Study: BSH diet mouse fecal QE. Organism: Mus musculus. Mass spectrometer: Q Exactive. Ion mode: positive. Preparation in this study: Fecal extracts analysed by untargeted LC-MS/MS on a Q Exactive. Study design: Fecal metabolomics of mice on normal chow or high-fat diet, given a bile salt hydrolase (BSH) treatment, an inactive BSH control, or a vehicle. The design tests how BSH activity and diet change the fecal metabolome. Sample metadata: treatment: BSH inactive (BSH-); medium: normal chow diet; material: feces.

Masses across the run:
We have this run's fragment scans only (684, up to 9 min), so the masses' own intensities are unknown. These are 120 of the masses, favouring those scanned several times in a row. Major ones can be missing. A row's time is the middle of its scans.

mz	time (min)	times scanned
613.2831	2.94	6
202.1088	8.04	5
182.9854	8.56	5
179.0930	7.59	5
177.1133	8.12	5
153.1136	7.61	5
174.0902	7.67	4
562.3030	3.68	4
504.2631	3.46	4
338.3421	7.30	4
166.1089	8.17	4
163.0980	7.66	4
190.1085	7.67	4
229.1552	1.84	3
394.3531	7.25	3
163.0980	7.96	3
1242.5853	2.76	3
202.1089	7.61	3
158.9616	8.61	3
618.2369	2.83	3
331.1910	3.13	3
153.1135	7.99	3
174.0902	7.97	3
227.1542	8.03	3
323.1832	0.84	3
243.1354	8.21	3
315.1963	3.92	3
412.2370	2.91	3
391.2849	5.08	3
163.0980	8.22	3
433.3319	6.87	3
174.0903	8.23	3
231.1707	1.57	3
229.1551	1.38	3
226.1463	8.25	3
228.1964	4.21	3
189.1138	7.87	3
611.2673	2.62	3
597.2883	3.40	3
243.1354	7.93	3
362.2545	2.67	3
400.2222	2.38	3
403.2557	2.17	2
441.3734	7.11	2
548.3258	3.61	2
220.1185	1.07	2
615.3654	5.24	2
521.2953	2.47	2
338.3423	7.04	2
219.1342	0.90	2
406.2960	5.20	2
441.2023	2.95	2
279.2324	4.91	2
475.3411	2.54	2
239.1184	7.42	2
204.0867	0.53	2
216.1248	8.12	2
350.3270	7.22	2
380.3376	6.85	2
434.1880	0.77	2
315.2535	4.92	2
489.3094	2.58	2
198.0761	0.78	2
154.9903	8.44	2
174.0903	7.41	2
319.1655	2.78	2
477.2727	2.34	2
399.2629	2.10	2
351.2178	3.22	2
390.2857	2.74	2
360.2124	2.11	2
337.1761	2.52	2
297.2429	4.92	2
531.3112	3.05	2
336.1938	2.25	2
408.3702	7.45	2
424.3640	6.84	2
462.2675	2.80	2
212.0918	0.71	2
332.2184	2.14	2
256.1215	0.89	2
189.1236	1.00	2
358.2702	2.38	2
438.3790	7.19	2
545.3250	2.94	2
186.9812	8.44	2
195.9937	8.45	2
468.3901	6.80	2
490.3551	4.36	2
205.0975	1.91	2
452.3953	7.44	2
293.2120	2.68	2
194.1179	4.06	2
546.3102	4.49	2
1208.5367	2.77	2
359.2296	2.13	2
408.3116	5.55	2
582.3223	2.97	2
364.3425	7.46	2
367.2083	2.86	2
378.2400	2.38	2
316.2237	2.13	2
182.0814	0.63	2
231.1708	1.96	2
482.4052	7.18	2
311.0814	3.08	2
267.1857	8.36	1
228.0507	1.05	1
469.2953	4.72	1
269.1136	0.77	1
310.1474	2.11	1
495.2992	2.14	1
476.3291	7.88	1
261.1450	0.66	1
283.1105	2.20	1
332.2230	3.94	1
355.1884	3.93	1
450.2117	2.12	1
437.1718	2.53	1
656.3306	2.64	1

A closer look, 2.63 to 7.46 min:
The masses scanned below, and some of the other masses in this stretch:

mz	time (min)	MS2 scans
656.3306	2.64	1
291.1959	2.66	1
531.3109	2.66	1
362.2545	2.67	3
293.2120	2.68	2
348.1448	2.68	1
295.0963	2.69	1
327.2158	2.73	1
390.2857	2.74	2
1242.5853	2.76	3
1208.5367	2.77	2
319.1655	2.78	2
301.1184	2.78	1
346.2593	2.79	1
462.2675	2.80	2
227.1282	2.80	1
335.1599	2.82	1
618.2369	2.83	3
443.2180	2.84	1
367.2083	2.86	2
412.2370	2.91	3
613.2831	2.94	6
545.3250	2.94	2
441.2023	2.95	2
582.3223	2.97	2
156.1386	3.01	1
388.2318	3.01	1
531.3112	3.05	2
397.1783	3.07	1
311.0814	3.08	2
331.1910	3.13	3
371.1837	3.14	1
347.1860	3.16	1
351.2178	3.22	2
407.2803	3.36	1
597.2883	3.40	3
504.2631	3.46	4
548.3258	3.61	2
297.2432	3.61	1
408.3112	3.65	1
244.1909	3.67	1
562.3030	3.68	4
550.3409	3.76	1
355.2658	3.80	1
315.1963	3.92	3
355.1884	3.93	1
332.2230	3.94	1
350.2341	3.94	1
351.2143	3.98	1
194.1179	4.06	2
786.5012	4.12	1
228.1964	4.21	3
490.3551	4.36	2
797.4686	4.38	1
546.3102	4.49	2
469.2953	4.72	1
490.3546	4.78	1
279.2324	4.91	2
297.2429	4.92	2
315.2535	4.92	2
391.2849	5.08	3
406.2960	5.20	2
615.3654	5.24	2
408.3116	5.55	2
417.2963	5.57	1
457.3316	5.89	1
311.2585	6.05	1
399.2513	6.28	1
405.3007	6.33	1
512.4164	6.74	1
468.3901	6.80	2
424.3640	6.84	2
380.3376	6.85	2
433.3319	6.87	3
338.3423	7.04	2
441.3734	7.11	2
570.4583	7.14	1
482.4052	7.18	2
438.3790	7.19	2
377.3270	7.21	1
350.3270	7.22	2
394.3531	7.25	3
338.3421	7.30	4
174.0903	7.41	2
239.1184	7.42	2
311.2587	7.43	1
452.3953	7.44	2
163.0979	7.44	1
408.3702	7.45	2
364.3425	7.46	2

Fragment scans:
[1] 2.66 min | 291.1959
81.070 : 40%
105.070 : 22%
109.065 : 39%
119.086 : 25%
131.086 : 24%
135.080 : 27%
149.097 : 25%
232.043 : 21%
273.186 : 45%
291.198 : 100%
Level 3: related to the [M+H]+ ion of 8-[3-oxo-2-[(E)-pent-2-enyl]cyclopenten-1-yl]octanoic acid, CCC=CCC1=C(CCCCCCCC(=O)O)CCC1=O, with -H2 (-2.0157 Da). That gives C18H26O3 ([M+H]+). The formula is firmer than the structure.
Peak formulas, by exact mass: 81.070 C6H9+; 105.070 C8H9+; 109.065 C7H9O+; 119.086 C9H11+; 131.086 C10H11+; 135.080 C9H11O+; 149.097 C10H13O+; 273.186 C18H25O2+ loss of H2O; 291.198 C18H27O3+ precursor

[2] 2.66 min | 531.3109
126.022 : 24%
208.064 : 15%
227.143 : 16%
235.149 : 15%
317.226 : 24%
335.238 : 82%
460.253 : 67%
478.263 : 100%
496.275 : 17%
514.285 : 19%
Likely formula C26H43NO7S ([M+NH4]+, ion C26H47N2O7S+). Confidence 0.98. Likely class: Steroids and steroid derivatives.
Peak formulas, by exact mass: 126.022 C2H8NO3S+; 208.064 C7H14NO4S+; 227.143 C16H19O+; 460.253 C26H38NO4S+; 478.263 C26H40NO5S+ loss of 2 H2O + NH3; 496.275 C26H42NO6S+ loss of H2O + NH3; 514.285 C26H44NO7S+ loss of NH3
Chance of each structure for C26H43NO7S [M+NH4]+: 7-oxo-taurodeoxycholate, CC(CCC(=O)NCCS(=O)(=O)O)C1CCC2C3C(=O)CC4CC(O)CCC4(C)C3CC(O)C12C, p=44%; not listed, p=56%

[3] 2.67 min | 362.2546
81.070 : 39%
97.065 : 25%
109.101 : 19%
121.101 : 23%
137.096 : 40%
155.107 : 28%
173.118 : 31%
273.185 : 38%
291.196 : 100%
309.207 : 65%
Likely formula C18H32O6 ([M+NH4]+, ion C18H36NO6+). Confidence 0.98.
Peak formulas, by exact mass: 81.070 C6H9+; 97.065 C6H9O+; 109.101 C8H13+; 121.101 C9H13+; 137.096 C9H13O+; 155.107 C9H15O2+; 173.118 C9H17O3+; 273.185 C18H25O2+; 291.196 C18H27O3+; 309.207 C18H29O4+ loss of 2 H2O + NH3
Chance of each structure for C18H32O6 [M+NH4]+: delta14-10-PhytoF, CCC(O)C=CC1OC(C(O)CCCCCCCC(=O)O)CC1O, p=13%; delta14-9-PhytoF, CCC(O)C=CC(O)C1CC(O)C(CCCCCCCC(=O)O)O1, p=9%; delta10-13-PhytoF, CCC1OC(C(O)C=CC(O)CCCCCCCC(=O)O)CC1O, p=4%; FA 18:2+4O, CCC(O)C1CC(O)C(C=CC(O)CCCCCCCC(=O)O)O1, p=4%; not listed, p=70%

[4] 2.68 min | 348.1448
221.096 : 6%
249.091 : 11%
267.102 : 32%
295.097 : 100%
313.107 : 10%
The ion is C18H22NO6+. Confidence 0.99.
Peak formulas, by exact mass: 221.096 C16H13O+; 249.091 C17H13O2+; 267.102 C17H15O3+; 295.097 C18H15O4+ loss of 2 H2O + NH3; 313.107 C18H17O5+ loss of H2O + NH3

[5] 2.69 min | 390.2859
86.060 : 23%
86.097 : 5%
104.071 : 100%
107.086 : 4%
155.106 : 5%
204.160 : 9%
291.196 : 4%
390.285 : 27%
Tentative composition C20H40NO6+. A better scan would help confirm this. Confidence 0.78.
Peak formulas, by exact mass: 86.060 C4H8NO+; 86.097 C5H12N+; 104.071 C4H10NO2+; 107.086 C8H11+; 155.106 C9H15O2+; 204.160 C10H22NO3+; 291.196 C18H27O3+; 390.285 C20H40NO6+ precursor

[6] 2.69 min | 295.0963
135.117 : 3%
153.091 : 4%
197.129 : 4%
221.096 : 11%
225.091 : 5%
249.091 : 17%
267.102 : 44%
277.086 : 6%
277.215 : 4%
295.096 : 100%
The ion is C18H15O4+. Confidence 1.00.
Peak formulas, by exact mass: 221.096 C16H13O+ loss of C2H2O3; 225.091 C15H13O2+ loss of C3H2O2; 249.091 C17H13O2+ loss of CH2O2; 267.102 C17H15O3+ loss of CO; 277.086 C18H13O3+ loss of H2O; 295.096 C18H15O4+ precursor
Chance of each structure for C18H16O5 [M+H-H2O]+: 2-hydroxy-3,4-bis[(4-hydroxyphenyl)methyl]-2H-furan-5-one, O=C1OC(O)C(Cc2ccc(O)cc2)=C1Cc1ccc(O)cc1, p=12%; not listed, p=88%

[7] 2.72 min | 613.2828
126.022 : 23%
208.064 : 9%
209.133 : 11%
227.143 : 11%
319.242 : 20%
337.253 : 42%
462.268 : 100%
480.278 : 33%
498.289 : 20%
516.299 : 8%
The ion is C26H49N2O10S2+.

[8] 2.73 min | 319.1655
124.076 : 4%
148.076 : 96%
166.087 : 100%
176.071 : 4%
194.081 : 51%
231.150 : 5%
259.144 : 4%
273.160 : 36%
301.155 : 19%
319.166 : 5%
Likely formula C17H22N2O4 ([M+H]+, ion C17H23N2O4+). Confidence 0.95.
Peak formulas, by exact mass: 124.076 C7H10NO+; 148.076 C9H10NO+; 166.087 C9H12NO2+; 176.071 C10H10NO2+; 194.081 C10H12NO3+; 231.150 C14H19N2O+ loss of C3H4O3; 259.144 C15H19N2O2+ loss of C2H4O2; 273.160 C16H21N2O2+ loss of CH2O2; 301.155 C17H21N2O3+ loss of H2O; 319.166 C17H23N2O4+ precursor

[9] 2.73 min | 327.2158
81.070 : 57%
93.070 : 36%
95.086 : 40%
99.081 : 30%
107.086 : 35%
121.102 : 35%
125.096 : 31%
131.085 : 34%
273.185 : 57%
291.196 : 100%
Likely formula C18H30O5 ([M+H]+, ion C18H31O5+). Confidence 0.78.
Peak formulas, by exact mass: 81.070 C6H9+; 93.070 C7H9+; 95.086 C7H11+; 99.081 C6H11O+; 107.086 C8H11+; 121.102 C9H13+; 125.096 C8H13O+; 131.085 C10H11+; 273.185 C18H25O2+ loss of 3 H2O; 291.196 C18H27O3+ loss of 2 H2O

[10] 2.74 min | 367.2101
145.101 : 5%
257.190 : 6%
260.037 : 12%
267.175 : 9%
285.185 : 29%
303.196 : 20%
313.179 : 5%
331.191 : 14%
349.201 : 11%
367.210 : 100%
The ion is C18H32NaO6+. This ion alone may not settle the call.

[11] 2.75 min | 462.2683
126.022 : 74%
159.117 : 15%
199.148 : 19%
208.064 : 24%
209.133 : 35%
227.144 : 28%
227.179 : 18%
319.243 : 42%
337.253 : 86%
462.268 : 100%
Tentative composition C26H40NO4S+. May be an in-source fragment. Confidence 0.64.
Peak formulas, by exact mass: 126.022 C2H8NO3S+; 159.117 C12H15+; 199.148 C15H19+; 208.064 C7H14NO4S+; 209.133 C16H17+; 227.144 C16H19O+; 227.179 C17H23+; 319.243 C24H31+; 337.253 C24H33O+; 462.268 C26H40NO4S+ precursor

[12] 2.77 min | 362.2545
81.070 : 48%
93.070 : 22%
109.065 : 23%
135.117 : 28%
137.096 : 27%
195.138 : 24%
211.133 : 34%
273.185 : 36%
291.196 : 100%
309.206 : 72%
Likely formula C18H32O6 ([M+NH4]+, ion C18H36NO6+). Confidence 0.97.
Peak formulas, by exact mass: 81.070 C6H9+; 93.070 C7H9+; 109.065 C7H9O+; 135.117 C10H15+; 137.096 C9H13O+; 195.138 C12H19O2+; 273.185 C18H25O2+; 291.196 C18H27O3+; 309.206 C18H29O4+ loss of 2 H2O + NH3
Chance of each structure for C18H32O6 [M+NH4]+: delta14-10-PhytoF, CCC(O)C=CC1OC(C(O)CCCCCCCC(=O)O)CC1O, p=13%; delta14-9-PhytoF, CCC(O)C=CC(O)C1CC(O)C(CCCCCCCC(=O)O)O1, p=9%; delta10-13-PhytoF, CCC1OC(C(O)C=CC(O)CCCCCCCC(=O)O)CC1O, p=4%; FA 18:2+4O, CCC(O)C1CC(O)C(C=CC(O)CCCCCCCC(=O)O)O1, p=4%; not listed, p=70%

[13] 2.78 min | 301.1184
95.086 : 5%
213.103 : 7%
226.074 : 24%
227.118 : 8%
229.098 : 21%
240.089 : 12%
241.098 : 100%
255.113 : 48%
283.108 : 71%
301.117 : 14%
Likely formula C16H16N2O4 ([M+H]+, ion C16H17N2O4+). Confidence 0.89.
Peak formulas, by exact mass: 95.086 C7H11+; 213.103 C13H13N2O+ loss of C3H4O3; 226.074 C13H10N2O2+•; 227.118 C14H15N2O+ loss of C2H2O3; 229.098 C13H13N2O2+ loss of C3H4O2; 240.089 C14H12N2O2+•; 241.098 C14H13N2O2+ loss of C2H4O2; 255.113 C15H15N2O2+ loss of CH2O2; 283.108 C16H15N2O3+ loss of H2O; 301.117 C16H17N2O4+ precursor
Chance of each structure for C16H16N2O4 [M+H]+: C=CC1=C(C)C(=CC2=NC(=O)C(CCC(=O)O)=C2C)NC1=O, p=16%; not listed, p=84%

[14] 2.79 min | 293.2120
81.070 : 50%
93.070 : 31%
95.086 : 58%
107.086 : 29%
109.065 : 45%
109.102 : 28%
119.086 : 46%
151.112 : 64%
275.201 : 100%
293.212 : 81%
The ion is C18H29O3+. Confidence 1.00.
Peak formulas, by exact mass: 81.070 C6H9+; 93.070 C7H9+; 95.086 C7H11+; 107.086 C8H11+; 109.065 C7H9O+; 109.102 C8H13+; 119.086 C9H11+; 151.112 C10H15O+; 275.201 C18H27O2+ loss of H2O; 293.212 C18H29O3+ precursor

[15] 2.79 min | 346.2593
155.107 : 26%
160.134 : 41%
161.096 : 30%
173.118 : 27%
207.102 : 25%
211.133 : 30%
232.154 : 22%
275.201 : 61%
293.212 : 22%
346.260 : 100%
The ion is C18H36NO5+. Confidence 0.97.
Peak formulas, by exact mass: 155.107 C9H15O2+; 160.134 C8H18NO2+; 161.096 C11H13O+; 173.118 C9H17O3+; 232.154 C11H22NO4+; 275.201 C18H27O2+; 293.212 C18H29O3+ loss of 2 H2O + NH3; 346.260 C18H36NO5+ precursor

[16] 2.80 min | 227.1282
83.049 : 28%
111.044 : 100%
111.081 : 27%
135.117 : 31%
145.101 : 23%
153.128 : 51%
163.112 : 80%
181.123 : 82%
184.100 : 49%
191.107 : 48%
The ion is C12H19O4+. May be an in-source fragment. Confidence 1.00.
Peak formulas, by exact mass: 83.049 C5H7O+; 111.044 C6H7O2+; 111.081 C7H11O+; 135.117 C10H15+ loss of C2H4O4; 145.101 C11H13+; 153.128 C10H17O+ loss of C2H2O3; 163.112 C11H15O+ loss of CH2O2 + H2O; 181.123 C11H17O2+ loss of CH2O2; 191.107 C12H15O2+ loss of 2 H2O

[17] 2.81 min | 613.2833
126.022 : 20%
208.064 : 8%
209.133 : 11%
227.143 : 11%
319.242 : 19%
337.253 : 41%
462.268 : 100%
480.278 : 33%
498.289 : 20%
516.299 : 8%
The ion is C26H49N2O10S2+.

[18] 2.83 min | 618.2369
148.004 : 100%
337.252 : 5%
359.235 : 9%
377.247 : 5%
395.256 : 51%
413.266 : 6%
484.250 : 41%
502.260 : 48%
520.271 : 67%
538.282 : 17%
[M+Na]+ of C26H45NO10S2; a weak lead is 3-Sulfocholyltaurine, CC(CCC(=O)NCCS(=O)(=O)O)C1CCC2C3C(O)CC4CC(OS(=O)(=O)O)CCC4(C)C3CC(O)C12C or something close to it. Confidence 0.52.
Peak formulas, by exact mass: 337.252 C24H33O+; 413.266 C24H38NaO4+; 484.250 C25H40O7S+•; 502.260 C25H42O8S+•; 520.271 C26H43NNaO6S+ loss of H2O4S; 538.282 C26H45NNaO7S+ loss of SO3
Chance of each structure for C26H45NO10S2 [M+Na]+: 3-Sulfocholyltaurine, CC(CCC(=O)NCCS(=O)(=O)O)C1CCC2C3C(O)CC4CC(OS(=O)(=O)O)CCC4(C)C3CC(O)C12C, p=14%; CC(CCC(=O)NCCS(=O)(=O)O)C1CCC2C3C(OS(=O)(=O)O)CC4CC(O)CCC4(C)C3CC(O)C12C, p=9%; CC(CCC(=O)NCCS(=O)(=O)O)C1CCC2C3C(OS(=O)(=O)O)C(O)C4CC(O)CCC4(C)C3CCC12C, p=7%; not listed, p=70%

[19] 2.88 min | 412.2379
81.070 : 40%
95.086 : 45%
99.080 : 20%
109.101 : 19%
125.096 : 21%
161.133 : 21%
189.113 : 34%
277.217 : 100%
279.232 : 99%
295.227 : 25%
Tentative composition C18H38NO7S+. Confidence 0.72.
Peak formulas, by exact mass: 81.070 C6H9+; 95.086 C7H11+; 99.080 C6H11O+; 109.101 C8H13+; 125.096 C8H13O+; 161.133 C12H17+; 189.113 C9H17O4+

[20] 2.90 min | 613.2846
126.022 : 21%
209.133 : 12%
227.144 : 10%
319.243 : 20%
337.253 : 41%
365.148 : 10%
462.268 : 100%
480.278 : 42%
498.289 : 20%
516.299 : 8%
The ion is C26H49N2O10S2+.

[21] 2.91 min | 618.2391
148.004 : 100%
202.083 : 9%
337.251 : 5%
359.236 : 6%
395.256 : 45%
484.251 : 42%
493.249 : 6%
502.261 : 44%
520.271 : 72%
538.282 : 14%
[M+Na]+ of C26H45NO10S2; a weak lead is 3-Sulfocholyltaurine, CC(CCC(=O)NCCS(=O)(=O)O)C1CCC2C3C(O)CC4CC(OS(=O)(=O)O)CCC4(C)C3CC(O)C12C or something close to it. Confidence 0.51.
Peak formulas, by exact mass: 148.004 C2H7NNaO3S+; 202.083 C10H13NNaO2+; 337.251 C22H34NaO+; 484.251 C22H39NNaO9+; 493.249 C23H41O9S+; 502.261 C25H42O8S+•; 520.271 C26H43NNaO6S+ loss of H2O4S; 538.282 C26H45NNaO7S+ loss of SO3
Chance of each structure for C26H45NO10S2 [M+Na]+: 3-Sulfocholyltaurine, CC(CCC(=O)NCCS(=O)(=O)O)C1CCC2C3C(O)CC4CC(OS(=O)(=O)O)CCC4(C)C3CC(O)C12C, p=14%; CC(CCC(=O)NCCS(=O)(=O)O)C1CCC2C3C(OS(=O)(=O)O)CC4CC(O)CCC4(C)C3CC(O)C12C, p=9%; CC(CCC(=O)NCCS(=O)(=O)O)C1CCC2C3C(OS(=O)(=O)O)C(O)C4CC(O)CCC4(C)C3CCC12C, p=7%; not listed, p=70%

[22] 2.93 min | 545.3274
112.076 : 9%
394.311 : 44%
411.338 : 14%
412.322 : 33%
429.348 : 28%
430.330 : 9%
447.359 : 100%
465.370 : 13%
Likely formula C27H48N2O7S ([M+H]+, ion C27H49N2O7S+).

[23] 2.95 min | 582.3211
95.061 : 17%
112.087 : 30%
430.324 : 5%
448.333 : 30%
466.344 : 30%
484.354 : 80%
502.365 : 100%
Losses from the precursor: SO3 to 502.365. Fragments with one fitting formula: 112.087 C5H10N3+, 95.061 C5H7N2+.

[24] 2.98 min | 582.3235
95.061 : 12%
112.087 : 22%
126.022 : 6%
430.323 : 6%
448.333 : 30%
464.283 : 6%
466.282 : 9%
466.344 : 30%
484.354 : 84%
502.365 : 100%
Fragments with one fitting formula: 112.087 C5H10N3+, 95.061 C5H7N2+.

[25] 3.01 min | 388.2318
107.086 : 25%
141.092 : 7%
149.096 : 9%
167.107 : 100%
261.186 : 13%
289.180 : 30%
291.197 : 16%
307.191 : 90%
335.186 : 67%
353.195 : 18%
Losses from the precursor: H2O + NH3 to 353.195. Fragments with one fitting formula: 167.107 C10H15O2+, 149.096 C10H13O+, 141.092 C8H13O2+, 107.086 C8H11+.

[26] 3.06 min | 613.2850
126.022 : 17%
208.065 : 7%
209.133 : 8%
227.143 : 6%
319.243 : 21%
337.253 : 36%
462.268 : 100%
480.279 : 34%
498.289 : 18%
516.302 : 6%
The ion is C26H49N2O10S2+.

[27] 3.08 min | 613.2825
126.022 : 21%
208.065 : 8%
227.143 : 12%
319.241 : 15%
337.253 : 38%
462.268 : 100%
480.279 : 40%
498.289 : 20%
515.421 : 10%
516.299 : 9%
The ion is C26H49N2O10S2+.

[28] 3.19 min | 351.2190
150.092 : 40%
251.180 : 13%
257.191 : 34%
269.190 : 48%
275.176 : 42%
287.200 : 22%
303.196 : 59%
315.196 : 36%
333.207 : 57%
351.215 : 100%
Fragments with one fitting formula: 150.092 C9H12NO+.

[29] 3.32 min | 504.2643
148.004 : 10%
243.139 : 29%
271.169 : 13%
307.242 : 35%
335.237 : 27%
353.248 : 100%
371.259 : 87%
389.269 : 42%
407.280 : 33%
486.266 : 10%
Tentative composition C24H42NO8S+. A better scan would help confirm this.

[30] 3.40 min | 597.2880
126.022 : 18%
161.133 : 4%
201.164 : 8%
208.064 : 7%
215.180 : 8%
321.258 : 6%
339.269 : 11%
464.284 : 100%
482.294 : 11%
The ion is C26H49N2O9S2+.

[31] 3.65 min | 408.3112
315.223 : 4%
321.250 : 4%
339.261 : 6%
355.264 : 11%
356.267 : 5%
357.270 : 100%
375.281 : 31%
Tentative composition C24H42NO4+. Some main peaks are unassigned, so the spectrum may be mixed.

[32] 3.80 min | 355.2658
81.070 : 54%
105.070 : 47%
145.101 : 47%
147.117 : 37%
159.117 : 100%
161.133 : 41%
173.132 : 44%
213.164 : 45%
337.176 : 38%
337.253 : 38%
Fragments with one fitting formula: 147.117 C11H15+, 145.101 C11H13+, 105.070 C8H9+, 81.070 C6H9+.

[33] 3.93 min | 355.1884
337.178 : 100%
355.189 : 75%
Likely formula C20H28O4 ([M+Na]+, ion C20H28NaO4+). A better scan would help confirm this. Confidence 0.90.
Peak formulas, by exact mass: 337.178 C20H26NaO3+ loss of H2O; 355.189 C20H28NaO4+ precursor

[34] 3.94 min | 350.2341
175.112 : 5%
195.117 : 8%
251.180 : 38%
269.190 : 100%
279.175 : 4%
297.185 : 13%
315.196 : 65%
Appears at about the same time as scan 33, and together they fit one molecule, C20H28O4, as [M+Na]+ there and [M+NH4]+ here. [M+NH4]+ of C20H28O4; a weak lead is CC(C)(O)c1ccc2c(c1)C(O)CC1C(C)(C(=O)O)CCCC21C or something close to it. Confidence 0.63.
Peak formulas, by exact mass: 175.112 C12H15O+; 251.180 C19H23+; 269.190 C19H25O+; 279.175 C20H23O+; 297.185 C20H25O2+ loss of 2 H2O + NH3; 315.196 C20H27O3+ loss of H2O + NH3
Chance of each structure for C20H28O4 [M+NH4]+: CC(C)(O)c1ccc2c(c1)C(O)CC1C(C)(C(=O)O)CCCC21C, p=27%; CC(CO)c1ccc2c(c1)C(O)CC1C(C)(C(=O)O)CCCC21C, p=12%; 1beta,7beta-Dihydroxydehydroabietic acid, CC(C)c1ccc2c(c1)C(O)CC1C(C)(C(=O)O)CCC(O)C21C, p=5%; CC(C)(O)c1ccc2c(c1)CCC1C(C)(C(=O)O)CCC(O)C21C, p=3%; CC(O)(CO)c1ccc2c(c1)CCC1C(C)(C(=O)O)CCCC21C, p=3%; not listed, p=50%

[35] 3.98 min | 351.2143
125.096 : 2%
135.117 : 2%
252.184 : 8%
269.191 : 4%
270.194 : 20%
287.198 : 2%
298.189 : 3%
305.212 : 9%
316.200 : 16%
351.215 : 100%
Tentative composition C18H32NaO5+. This spectrum alone may not be enough to confirm it.

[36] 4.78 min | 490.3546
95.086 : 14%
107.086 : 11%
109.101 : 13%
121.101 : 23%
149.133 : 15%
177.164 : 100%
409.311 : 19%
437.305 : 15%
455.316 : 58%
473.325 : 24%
Likely formula C29H44O5 ([M+NH4]+, ion C29H48NO5+). Confidence 0.89.
Peak formulas, by exact mass: 95.086 C7H11+; 107.086 C8H11+; 109.101 C8H13+; 121.101 C9H13+; 149.133 C11H17+; 177.164 C13H21+; 409.311 C28H41O2+; 437.305 C29H41O3+ loss of 2 H2O + NH3; 455.316 C29H43O4+ loss of H2O + NH3

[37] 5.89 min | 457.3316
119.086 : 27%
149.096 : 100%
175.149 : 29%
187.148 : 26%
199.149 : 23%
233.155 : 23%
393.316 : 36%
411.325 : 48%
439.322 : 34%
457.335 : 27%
Likely formula C29H44O4 ([M+H]+, ion C29H45O4+). Confidence 0.86.
Peak formulas, by exact mass: 119.086 C9H11+; 149.096 C10H13O+; 175.149 C13H19+; 187.148 C14H19+; 199.149 C15H19+; 233.155 C15H21O2+; 393.316 C28H41O+ loss of CH2O2 + H2O; 439.322 C29H43O3+ loss of H2O; 457.335 C29H45O4+ precursor
Chance of each structure for C29H44O4 [M+H]+: 30-Norhederagenin, C=C1CCC2(C(=O)O)CCC3(C)C(=CCC4C5(C)CCC(O)C(C)(CO)C5CCC43C)C2C1, p=11%; CC(C)=CCCC1=C2C(CC3(C)C2CC(O)C2C4(C)CCC(O)C(C)C4CCC23C)OC1=O, p=4%; not listed, p=85%

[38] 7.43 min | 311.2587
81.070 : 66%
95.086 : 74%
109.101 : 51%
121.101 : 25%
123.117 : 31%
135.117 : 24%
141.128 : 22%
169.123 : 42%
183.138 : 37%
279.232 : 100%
Probably FA 18:2;O methyl ester, C19H34O3, as [M+H]+. Confidence 0.80.
Peak formulas, by exact mass: 81.070 C6H9+; 95.086 C7H11+; 109.101 C8H13+; 121.101 C9H13+; 123.117 C9H15+; 135.117 C10H15+; 141.128 C9H17O+; 169.123 C10H17O2+; 183.138 C11H19O2+; 279.232 C18H31O2+ loss of CH4O

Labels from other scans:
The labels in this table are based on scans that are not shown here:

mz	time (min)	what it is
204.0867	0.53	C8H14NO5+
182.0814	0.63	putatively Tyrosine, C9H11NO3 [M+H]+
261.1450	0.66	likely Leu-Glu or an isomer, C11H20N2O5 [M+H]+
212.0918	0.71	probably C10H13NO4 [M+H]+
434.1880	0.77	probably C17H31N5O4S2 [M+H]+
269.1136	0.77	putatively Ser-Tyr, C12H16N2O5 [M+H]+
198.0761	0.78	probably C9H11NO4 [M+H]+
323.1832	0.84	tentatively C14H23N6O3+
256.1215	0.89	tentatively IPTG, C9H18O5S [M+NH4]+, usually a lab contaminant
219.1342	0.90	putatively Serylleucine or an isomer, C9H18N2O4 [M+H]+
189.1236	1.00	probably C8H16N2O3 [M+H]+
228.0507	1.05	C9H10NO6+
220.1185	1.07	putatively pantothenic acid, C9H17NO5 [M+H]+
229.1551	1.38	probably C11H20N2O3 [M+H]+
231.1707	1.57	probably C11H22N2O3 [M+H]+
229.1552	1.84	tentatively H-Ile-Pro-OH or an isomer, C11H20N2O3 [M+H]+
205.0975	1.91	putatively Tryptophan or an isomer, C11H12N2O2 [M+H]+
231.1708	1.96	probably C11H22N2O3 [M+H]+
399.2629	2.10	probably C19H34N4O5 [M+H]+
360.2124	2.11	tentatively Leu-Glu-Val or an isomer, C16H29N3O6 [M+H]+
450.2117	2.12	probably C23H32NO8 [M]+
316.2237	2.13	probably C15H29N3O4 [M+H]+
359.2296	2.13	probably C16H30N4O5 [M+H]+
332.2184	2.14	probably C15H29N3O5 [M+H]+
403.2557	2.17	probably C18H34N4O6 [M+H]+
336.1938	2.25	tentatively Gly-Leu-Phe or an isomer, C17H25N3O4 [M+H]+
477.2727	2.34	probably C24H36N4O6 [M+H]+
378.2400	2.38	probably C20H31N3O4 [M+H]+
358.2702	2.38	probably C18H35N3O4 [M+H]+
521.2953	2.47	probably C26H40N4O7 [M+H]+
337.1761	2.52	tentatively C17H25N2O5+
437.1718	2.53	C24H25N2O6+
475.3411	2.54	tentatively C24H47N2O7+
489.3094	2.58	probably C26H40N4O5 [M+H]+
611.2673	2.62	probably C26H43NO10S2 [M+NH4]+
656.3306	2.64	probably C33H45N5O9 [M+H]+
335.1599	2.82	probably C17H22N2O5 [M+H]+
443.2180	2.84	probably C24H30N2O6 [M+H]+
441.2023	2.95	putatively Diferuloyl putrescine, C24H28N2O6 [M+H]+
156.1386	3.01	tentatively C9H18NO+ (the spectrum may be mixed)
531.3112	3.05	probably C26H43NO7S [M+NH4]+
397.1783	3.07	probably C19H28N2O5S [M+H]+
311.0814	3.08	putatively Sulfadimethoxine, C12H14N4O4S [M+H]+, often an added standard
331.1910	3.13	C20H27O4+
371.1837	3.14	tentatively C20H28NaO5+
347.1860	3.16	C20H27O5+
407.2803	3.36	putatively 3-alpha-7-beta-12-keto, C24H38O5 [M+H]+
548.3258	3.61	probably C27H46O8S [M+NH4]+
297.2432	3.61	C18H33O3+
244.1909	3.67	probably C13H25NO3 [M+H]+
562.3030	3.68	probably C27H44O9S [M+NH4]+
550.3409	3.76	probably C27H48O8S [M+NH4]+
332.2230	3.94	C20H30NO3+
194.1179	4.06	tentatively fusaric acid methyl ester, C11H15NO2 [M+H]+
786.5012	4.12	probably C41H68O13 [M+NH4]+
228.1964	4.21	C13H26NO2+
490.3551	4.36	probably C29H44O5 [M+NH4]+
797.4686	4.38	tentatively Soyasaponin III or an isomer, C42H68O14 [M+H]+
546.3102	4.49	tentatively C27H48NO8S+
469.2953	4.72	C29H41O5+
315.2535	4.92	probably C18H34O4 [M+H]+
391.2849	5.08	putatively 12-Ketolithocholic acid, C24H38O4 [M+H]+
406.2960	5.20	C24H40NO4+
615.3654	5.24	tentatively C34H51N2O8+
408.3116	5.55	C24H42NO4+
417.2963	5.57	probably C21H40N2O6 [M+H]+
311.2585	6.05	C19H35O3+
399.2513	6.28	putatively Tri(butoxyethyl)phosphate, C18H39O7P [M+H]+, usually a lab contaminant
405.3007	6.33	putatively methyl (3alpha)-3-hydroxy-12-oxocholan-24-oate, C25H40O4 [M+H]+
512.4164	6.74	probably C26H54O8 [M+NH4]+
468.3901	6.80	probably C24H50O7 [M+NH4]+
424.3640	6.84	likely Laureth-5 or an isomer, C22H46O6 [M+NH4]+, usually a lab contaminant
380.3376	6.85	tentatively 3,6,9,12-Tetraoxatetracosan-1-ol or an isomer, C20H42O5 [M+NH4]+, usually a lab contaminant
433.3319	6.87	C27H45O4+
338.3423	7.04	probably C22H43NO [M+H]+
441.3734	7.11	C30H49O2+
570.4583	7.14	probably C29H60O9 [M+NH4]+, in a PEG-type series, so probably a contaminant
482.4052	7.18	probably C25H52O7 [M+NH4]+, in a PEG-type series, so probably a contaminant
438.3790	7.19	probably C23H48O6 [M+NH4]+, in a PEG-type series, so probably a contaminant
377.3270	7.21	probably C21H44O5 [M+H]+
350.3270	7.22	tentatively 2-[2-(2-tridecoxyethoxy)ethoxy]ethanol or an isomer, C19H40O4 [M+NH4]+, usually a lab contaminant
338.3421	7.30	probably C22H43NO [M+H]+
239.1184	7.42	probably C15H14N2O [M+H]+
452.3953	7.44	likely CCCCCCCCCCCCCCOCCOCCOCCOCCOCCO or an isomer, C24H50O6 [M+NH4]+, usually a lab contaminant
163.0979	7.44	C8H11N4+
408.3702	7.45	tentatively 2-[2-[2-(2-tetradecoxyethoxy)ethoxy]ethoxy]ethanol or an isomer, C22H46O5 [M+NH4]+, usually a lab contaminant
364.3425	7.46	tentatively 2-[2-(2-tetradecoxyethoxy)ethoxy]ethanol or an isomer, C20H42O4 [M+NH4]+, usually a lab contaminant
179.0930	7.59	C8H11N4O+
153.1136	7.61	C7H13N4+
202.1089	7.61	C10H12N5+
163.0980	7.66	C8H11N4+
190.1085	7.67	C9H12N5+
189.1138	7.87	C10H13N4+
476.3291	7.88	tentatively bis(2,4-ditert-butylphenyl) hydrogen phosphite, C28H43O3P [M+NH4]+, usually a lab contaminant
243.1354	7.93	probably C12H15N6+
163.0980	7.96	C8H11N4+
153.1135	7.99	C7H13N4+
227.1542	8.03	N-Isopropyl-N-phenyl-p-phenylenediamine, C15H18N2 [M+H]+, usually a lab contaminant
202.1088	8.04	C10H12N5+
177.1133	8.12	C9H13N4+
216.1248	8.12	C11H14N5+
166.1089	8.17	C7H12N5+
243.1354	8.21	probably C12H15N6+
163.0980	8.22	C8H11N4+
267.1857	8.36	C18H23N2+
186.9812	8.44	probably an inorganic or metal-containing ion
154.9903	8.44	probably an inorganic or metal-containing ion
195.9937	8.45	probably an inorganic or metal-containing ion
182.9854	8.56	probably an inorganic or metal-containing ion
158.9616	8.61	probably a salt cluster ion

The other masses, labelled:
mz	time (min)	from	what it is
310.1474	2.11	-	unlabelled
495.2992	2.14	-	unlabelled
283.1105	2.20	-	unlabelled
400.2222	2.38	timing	probably [M+Na]+ of the molecule that gives 378.2400 (C20H31N3O4)
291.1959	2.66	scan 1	probably C18H26O3 [M+H]+
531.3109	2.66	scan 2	probably C26H43NO7S [M+NH4]+
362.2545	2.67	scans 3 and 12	probably C18H32O6 [M+NH4]+
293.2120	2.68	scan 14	C18H29O3+
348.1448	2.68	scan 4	C18H22NO6+
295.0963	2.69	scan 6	C18H15O4+
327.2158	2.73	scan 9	probably C18H30O5 [M+H]+
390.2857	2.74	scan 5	tentatively C20H40NO6+
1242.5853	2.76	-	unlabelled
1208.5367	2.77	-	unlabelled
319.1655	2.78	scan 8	probably C17H22N2O4 [M+H]+
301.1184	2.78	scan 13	probably C16H16N2O4 [M+H]+
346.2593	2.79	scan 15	C18H36NO5+
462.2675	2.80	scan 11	tentatively C26H40NO4S+
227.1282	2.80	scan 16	C12H19O4+
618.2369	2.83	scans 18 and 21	tentatively 3-Sulfocholyltaurine or an isomer, C26H45NO10S2 [M+Na]+
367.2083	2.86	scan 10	probably C18H32NaO6+
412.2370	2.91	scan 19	tentatively C18H38NO7S+
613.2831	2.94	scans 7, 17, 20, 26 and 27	probably C26H49N2O10S2+
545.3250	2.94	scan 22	probably C27H48N2O7S [M+H]+
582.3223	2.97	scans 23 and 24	unlabelled
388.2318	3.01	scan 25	unlabelled
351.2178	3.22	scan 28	unlabelled
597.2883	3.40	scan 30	probably C26H49N2O9S2+
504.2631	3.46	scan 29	tentatively C24H42NO8S+
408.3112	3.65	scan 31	tentatively C24H42NO4+ (the spectrum may be mixed)
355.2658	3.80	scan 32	unlabelled
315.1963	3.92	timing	probably [M+H-H2O]+ of the molecule that gives 350.2341 (C20H28O4)
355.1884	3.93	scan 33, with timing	probably [M+Na]+ of the molecule that gives 350.2341 (C20H28O4)
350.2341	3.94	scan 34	tentatively CC(C)(O)c1ccc2c(c1)C(O)CC1C(C)(C(=O)O)CCCC21C or an isomer, C20H28O4 [M+NH4]+
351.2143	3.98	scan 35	tentatively C18H32NaO5+
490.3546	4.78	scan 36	probably C29H44O5 [M+NH4]+
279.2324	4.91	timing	probably [M+H-2H2O]+ of the molecule that gives 315.2535 (C18H34O4)
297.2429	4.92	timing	probably [M+H-H2O]+ of the molecule that gives 315.2535 (C18H34O4)
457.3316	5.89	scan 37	probably C29H44O4 [M+H]+
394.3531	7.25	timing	probably [M+NH4]+ of the molecule that gives 377.3270 (C21H44O5)
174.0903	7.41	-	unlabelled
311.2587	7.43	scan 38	likely FA 18:2;O methyl ester, C19H34O3 [M+H]+
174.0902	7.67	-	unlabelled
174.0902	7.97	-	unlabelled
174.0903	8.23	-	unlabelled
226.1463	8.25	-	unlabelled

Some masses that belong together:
- At 2.38 min, 2 masses probably come from one molecule, C20H31N3O4: 378.2400 [M+H]+ and 400.2222 [M+Na]+.
- At 3.94 min, 3 masses probably come from one molecule, tentatively CC(C)(O)c1ccc2c(c1)C(O)CC1C(C)(C(=O)O)CCCC21C or an isomer (C20H28O4): 350.2341 [M+NH4]+, 355.1884 [M+Na]+ and 315.1963 [M+H-H2O]+.
- At 4.92 min, 3 masses probably come from one molecule, C18H34O4: 315.2535 [M+H]+, 297.2429 [M+H-H2O]+ and 279.2324 [M+H-2H2O]+.
- At 7.21 min, 2 masses probably come from one molecule, C21H44O5: 377.3270 [M+H]+ and 394.3531 [M+NH4]+.